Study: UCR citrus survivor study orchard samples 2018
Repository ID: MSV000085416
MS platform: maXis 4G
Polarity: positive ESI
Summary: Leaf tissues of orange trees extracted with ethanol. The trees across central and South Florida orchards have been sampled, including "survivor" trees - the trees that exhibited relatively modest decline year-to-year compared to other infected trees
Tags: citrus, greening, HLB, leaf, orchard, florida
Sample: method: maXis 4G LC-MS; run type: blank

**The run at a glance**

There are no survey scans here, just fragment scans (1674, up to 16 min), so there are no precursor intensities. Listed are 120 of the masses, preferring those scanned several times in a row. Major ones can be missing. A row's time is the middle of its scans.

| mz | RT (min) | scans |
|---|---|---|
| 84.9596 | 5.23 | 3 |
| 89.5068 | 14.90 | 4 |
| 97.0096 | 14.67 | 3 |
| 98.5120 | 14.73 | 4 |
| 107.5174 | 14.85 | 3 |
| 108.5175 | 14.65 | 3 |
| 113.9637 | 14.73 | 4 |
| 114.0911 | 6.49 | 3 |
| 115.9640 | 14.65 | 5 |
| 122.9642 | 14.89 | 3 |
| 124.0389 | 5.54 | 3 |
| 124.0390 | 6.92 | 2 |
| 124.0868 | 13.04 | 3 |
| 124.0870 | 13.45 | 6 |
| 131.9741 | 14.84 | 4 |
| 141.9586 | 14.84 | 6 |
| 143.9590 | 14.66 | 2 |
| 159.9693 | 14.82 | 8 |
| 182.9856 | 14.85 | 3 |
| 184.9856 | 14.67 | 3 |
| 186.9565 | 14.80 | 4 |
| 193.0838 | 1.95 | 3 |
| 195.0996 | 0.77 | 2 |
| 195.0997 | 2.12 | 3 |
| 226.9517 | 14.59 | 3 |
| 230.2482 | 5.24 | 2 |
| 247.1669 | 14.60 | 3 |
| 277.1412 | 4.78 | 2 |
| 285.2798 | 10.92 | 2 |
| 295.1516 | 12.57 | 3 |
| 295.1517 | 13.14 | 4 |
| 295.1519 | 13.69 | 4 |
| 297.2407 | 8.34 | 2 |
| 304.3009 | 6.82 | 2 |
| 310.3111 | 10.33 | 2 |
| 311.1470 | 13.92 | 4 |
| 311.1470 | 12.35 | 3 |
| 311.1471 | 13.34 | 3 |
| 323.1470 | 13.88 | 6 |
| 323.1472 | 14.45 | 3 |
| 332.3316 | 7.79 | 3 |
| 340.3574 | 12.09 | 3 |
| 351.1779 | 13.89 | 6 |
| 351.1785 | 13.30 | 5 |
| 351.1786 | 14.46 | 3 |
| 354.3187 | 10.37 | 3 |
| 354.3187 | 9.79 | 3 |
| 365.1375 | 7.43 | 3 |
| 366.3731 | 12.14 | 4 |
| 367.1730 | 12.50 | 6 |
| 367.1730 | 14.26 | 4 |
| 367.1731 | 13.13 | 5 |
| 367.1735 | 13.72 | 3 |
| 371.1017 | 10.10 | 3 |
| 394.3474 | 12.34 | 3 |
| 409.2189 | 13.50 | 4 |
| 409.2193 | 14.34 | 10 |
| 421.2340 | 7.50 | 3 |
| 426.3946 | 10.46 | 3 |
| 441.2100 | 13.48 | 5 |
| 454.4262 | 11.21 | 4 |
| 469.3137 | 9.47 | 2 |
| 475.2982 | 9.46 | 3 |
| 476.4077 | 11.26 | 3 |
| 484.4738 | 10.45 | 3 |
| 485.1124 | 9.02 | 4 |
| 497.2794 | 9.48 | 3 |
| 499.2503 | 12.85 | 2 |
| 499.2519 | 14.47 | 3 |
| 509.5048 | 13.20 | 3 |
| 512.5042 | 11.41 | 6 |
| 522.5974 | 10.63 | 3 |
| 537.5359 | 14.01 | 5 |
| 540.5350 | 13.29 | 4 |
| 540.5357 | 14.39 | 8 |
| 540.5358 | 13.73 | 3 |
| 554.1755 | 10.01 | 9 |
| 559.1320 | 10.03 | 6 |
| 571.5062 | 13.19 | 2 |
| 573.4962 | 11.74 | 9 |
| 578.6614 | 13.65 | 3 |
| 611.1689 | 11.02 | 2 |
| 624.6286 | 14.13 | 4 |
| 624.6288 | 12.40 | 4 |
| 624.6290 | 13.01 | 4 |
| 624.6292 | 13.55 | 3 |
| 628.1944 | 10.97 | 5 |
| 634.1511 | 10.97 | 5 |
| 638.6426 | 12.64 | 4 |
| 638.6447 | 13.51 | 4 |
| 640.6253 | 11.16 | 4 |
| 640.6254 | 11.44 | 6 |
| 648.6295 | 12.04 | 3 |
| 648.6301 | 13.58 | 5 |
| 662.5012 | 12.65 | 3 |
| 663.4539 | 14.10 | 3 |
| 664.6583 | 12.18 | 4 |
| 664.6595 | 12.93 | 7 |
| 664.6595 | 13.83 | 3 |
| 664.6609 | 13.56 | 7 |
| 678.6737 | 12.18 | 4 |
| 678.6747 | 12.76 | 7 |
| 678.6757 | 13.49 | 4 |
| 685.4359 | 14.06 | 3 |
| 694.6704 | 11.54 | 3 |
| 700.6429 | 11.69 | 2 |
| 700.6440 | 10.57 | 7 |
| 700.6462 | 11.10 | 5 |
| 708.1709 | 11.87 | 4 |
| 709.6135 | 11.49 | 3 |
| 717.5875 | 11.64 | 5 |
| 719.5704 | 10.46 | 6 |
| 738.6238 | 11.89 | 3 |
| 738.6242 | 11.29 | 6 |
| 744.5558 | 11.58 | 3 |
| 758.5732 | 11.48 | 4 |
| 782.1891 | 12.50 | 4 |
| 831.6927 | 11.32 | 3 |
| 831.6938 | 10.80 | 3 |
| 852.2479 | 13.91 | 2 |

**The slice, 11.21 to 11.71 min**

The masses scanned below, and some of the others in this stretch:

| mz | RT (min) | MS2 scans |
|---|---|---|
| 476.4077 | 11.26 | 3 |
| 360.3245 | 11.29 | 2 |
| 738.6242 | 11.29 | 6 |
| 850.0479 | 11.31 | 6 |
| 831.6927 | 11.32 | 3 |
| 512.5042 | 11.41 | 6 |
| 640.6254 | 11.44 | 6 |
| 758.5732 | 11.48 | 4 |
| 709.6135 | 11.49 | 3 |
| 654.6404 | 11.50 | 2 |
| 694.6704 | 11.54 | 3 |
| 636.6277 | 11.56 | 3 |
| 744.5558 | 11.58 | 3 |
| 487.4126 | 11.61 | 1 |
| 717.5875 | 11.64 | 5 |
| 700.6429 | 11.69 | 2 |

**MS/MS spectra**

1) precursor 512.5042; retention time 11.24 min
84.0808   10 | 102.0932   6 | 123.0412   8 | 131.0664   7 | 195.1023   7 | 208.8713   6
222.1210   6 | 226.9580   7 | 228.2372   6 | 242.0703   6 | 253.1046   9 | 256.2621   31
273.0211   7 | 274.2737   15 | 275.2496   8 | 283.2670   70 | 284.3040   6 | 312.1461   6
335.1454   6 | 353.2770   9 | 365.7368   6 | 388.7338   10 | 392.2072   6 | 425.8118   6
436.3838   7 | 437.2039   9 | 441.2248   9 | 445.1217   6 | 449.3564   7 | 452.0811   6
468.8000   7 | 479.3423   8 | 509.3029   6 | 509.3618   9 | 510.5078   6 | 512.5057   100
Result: Best ion formula, uncertain: C32H66NO3+.

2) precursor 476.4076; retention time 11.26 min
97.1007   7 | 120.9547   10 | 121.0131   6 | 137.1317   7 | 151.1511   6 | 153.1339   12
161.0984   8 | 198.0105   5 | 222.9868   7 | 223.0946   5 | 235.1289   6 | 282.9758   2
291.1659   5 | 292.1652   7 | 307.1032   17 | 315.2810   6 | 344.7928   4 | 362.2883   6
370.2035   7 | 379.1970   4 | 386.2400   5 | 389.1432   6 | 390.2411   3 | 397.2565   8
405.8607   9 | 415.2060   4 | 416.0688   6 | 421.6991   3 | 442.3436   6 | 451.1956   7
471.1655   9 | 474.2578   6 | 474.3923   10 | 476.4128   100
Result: By mass alone: 137.1317 C10H17+, 97.1007 C7H13+.

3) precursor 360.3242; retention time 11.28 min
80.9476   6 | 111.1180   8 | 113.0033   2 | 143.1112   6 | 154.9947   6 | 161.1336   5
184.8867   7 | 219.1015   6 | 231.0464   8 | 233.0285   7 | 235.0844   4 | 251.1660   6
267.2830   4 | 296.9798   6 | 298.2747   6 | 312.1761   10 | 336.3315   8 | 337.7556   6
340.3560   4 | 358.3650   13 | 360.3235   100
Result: Composition C22H43NNaO+; not identified further. Another ion of the same compound would help confirm this.

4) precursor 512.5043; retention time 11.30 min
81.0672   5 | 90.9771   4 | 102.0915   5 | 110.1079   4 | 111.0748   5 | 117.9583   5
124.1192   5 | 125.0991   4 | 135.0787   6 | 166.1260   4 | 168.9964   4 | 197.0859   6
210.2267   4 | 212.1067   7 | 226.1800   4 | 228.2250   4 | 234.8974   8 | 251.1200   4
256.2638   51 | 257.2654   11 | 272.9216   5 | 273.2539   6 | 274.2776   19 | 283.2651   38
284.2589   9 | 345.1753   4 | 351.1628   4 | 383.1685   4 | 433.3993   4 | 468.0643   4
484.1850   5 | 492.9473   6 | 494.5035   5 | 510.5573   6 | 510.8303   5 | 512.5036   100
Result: Composition C32H66NO3+; not identified further.

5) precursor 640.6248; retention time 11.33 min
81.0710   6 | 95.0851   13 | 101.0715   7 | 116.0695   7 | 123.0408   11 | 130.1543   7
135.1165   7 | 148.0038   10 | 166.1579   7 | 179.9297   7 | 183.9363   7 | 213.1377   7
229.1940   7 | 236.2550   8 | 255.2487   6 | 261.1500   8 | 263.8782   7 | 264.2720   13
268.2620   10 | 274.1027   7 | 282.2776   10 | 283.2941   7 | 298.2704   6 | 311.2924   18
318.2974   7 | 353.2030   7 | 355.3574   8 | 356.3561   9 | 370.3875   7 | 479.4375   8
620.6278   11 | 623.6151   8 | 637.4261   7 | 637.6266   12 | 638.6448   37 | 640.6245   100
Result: By mass alone: 135.1165 C10H15+, 101.0715 C4H9N2O+, 95.0851 C7H11+.

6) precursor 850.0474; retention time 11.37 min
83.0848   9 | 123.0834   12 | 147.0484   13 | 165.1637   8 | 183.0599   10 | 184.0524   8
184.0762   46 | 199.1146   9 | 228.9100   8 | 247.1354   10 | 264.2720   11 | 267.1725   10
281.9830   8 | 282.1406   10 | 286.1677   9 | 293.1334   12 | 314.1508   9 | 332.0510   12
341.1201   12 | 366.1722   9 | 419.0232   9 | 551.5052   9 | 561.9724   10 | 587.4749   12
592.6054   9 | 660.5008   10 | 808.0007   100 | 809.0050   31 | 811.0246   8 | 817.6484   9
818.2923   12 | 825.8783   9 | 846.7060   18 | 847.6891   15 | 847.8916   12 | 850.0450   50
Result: Losses from the precursor: C3H6 to 808.0007. By mass alone: 165.1637 C12H21+, 83.0848 C6H11+.

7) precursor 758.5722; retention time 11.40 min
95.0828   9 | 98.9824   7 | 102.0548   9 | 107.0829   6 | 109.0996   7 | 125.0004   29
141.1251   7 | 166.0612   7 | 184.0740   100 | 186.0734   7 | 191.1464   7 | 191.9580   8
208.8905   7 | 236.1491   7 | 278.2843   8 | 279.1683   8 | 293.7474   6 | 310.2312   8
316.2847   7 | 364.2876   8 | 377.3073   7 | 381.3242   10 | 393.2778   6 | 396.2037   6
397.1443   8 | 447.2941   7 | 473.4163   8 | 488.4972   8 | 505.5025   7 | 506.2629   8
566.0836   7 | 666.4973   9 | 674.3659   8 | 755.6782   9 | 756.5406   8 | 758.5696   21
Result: [M+H]+ of PC 34:2, C42H80NO8P (rule-based lipid annotation). Sum composition; the individual chains are not resolved.

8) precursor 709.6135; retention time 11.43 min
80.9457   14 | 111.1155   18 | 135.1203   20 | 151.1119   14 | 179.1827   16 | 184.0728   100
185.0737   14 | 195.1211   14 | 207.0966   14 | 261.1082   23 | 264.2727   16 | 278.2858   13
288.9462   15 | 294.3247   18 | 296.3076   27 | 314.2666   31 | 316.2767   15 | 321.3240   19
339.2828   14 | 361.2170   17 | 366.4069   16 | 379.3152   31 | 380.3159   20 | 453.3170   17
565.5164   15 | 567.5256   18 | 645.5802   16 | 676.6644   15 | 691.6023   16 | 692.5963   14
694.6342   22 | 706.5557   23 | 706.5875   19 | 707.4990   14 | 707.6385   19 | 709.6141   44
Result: Losses from the precursor: H2O to 691.6023. By mass alone: 151.1119 C10H15O+.

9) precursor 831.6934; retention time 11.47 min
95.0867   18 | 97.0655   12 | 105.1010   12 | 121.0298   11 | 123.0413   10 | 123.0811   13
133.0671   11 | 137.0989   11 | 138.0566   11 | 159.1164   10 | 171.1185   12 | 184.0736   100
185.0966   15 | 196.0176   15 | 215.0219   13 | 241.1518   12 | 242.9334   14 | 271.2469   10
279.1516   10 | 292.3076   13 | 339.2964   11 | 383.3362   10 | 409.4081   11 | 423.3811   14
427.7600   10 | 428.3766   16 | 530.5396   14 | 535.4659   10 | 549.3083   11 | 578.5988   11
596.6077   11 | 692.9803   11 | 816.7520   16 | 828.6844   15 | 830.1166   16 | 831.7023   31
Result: By mass alone: 159.1164 C12H15+, 123.0811 C8H11O+, 97.0655 C6H9O+.

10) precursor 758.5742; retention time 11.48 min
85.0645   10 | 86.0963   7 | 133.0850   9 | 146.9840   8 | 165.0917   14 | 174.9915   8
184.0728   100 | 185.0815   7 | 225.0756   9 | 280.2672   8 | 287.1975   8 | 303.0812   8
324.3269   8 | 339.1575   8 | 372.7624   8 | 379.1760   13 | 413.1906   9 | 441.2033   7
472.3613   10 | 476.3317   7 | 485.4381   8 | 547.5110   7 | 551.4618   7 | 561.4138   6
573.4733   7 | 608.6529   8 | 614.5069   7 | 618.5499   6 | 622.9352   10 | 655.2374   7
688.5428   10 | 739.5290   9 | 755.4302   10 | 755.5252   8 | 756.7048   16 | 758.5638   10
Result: Lipid PC 34:2 (C42H80NO8P, [M+H]+); chains and positions are not fixed. This scan alone may not settle the call.

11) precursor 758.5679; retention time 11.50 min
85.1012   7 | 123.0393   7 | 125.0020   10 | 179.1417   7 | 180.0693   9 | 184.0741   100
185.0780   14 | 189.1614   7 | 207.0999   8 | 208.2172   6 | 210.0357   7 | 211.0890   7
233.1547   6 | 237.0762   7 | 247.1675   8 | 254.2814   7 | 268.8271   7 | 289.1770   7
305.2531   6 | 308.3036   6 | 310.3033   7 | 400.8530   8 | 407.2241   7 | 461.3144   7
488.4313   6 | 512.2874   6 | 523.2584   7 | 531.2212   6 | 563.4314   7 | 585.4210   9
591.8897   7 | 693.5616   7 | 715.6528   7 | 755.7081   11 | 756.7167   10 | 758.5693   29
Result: Level 3: PC 34:2 | C42H80NO8P | [M+H]+.

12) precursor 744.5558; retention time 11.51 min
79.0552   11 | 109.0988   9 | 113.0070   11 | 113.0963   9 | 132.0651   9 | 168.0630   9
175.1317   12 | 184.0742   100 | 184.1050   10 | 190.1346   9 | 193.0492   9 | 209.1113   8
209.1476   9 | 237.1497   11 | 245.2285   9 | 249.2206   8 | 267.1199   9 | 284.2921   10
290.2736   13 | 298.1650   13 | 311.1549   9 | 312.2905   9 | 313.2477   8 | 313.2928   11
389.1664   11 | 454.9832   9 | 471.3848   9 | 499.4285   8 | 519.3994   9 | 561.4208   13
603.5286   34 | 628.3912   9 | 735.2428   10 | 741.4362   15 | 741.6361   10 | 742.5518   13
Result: Best ion formula, uncertain: C41H79NO8P+. This scan alone may not settle the call.

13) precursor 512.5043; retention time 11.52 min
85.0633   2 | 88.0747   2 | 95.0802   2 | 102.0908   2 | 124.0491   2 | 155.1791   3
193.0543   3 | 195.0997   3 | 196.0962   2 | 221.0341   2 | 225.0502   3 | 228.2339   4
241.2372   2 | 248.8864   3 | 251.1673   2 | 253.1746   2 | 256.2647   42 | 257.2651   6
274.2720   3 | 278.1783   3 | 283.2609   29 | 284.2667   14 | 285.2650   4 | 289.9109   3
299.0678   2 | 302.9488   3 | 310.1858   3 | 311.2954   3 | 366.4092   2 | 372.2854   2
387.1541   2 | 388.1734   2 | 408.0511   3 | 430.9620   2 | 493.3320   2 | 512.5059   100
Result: Best ion formula, uncertain: C32H66NO3+. This scan alone may not settle the call.

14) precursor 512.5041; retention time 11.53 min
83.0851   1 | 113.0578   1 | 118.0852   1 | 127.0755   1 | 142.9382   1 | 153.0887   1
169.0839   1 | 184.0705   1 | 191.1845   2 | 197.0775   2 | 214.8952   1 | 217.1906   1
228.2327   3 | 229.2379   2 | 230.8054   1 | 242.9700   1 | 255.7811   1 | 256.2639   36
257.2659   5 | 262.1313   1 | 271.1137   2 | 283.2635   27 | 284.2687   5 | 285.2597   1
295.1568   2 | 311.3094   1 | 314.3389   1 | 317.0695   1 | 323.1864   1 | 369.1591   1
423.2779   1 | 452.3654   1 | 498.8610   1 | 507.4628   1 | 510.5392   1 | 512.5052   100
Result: Best ion formula, uncertain: C32H66NO3+. This scan alone may not settle the call.

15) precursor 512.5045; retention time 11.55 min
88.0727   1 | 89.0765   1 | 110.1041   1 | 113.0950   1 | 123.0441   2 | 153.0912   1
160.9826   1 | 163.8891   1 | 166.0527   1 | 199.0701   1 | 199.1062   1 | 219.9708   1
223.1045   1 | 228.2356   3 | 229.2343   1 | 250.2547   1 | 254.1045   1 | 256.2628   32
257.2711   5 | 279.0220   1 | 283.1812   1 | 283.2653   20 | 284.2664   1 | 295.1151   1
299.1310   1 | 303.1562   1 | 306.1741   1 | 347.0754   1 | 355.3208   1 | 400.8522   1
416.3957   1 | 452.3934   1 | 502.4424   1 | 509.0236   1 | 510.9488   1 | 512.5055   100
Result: Best ion formula, uncertain: C32H66NO3+. This scan alone may not settle the call.

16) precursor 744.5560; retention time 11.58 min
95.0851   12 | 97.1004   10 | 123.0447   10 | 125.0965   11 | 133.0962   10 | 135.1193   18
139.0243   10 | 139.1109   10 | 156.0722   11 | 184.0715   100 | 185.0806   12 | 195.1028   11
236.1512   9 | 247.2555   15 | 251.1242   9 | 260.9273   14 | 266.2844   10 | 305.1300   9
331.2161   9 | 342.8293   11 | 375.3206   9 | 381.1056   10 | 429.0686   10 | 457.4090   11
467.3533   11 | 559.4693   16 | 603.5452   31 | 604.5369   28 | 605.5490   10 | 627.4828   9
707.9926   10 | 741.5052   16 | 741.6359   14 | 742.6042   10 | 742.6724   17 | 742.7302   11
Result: Best ion formula, uncertain: C41H79NO8P+.

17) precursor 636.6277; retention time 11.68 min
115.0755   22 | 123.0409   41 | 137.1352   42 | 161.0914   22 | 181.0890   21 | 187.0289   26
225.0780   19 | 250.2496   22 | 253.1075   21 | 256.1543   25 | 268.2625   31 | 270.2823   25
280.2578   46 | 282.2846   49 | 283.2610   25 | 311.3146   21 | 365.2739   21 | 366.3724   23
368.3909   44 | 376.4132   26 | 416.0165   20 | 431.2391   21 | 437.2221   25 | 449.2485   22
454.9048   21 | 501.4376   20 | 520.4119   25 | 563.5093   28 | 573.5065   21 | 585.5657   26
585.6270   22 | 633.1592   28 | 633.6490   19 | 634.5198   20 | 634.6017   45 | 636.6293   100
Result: Best ion formula, uncertain: C41H82NO3+. This scan alone may not settle the call. Much of the strong signal is not assigned to this ion.

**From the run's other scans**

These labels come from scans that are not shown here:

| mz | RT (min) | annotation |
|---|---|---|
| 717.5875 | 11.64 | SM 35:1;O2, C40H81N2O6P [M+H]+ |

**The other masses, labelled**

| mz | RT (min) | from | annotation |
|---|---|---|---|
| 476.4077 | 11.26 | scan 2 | unlabelled |
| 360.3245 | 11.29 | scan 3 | probably C22H43NNaO+ |
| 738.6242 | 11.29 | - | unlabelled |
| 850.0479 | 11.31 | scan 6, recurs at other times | unlabelled (perhaps background, or a peak's tail) |
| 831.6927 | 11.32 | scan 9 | unlabelled |
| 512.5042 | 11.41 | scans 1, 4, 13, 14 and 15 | tentatively C32H66NO3+ |
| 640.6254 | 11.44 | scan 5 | unlabelled |
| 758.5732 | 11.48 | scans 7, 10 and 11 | PC 34:2, C42H80NO8P [M+H]+ |
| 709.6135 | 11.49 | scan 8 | unlabelled |
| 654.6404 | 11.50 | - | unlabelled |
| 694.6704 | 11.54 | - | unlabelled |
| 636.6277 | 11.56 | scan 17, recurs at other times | tentatively C41H82NO3+ (the spectrum may be mixed) (perhaps background, or a peak's tail) |
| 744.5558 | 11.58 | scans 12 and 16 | tentatively C41H79NO8P+ |
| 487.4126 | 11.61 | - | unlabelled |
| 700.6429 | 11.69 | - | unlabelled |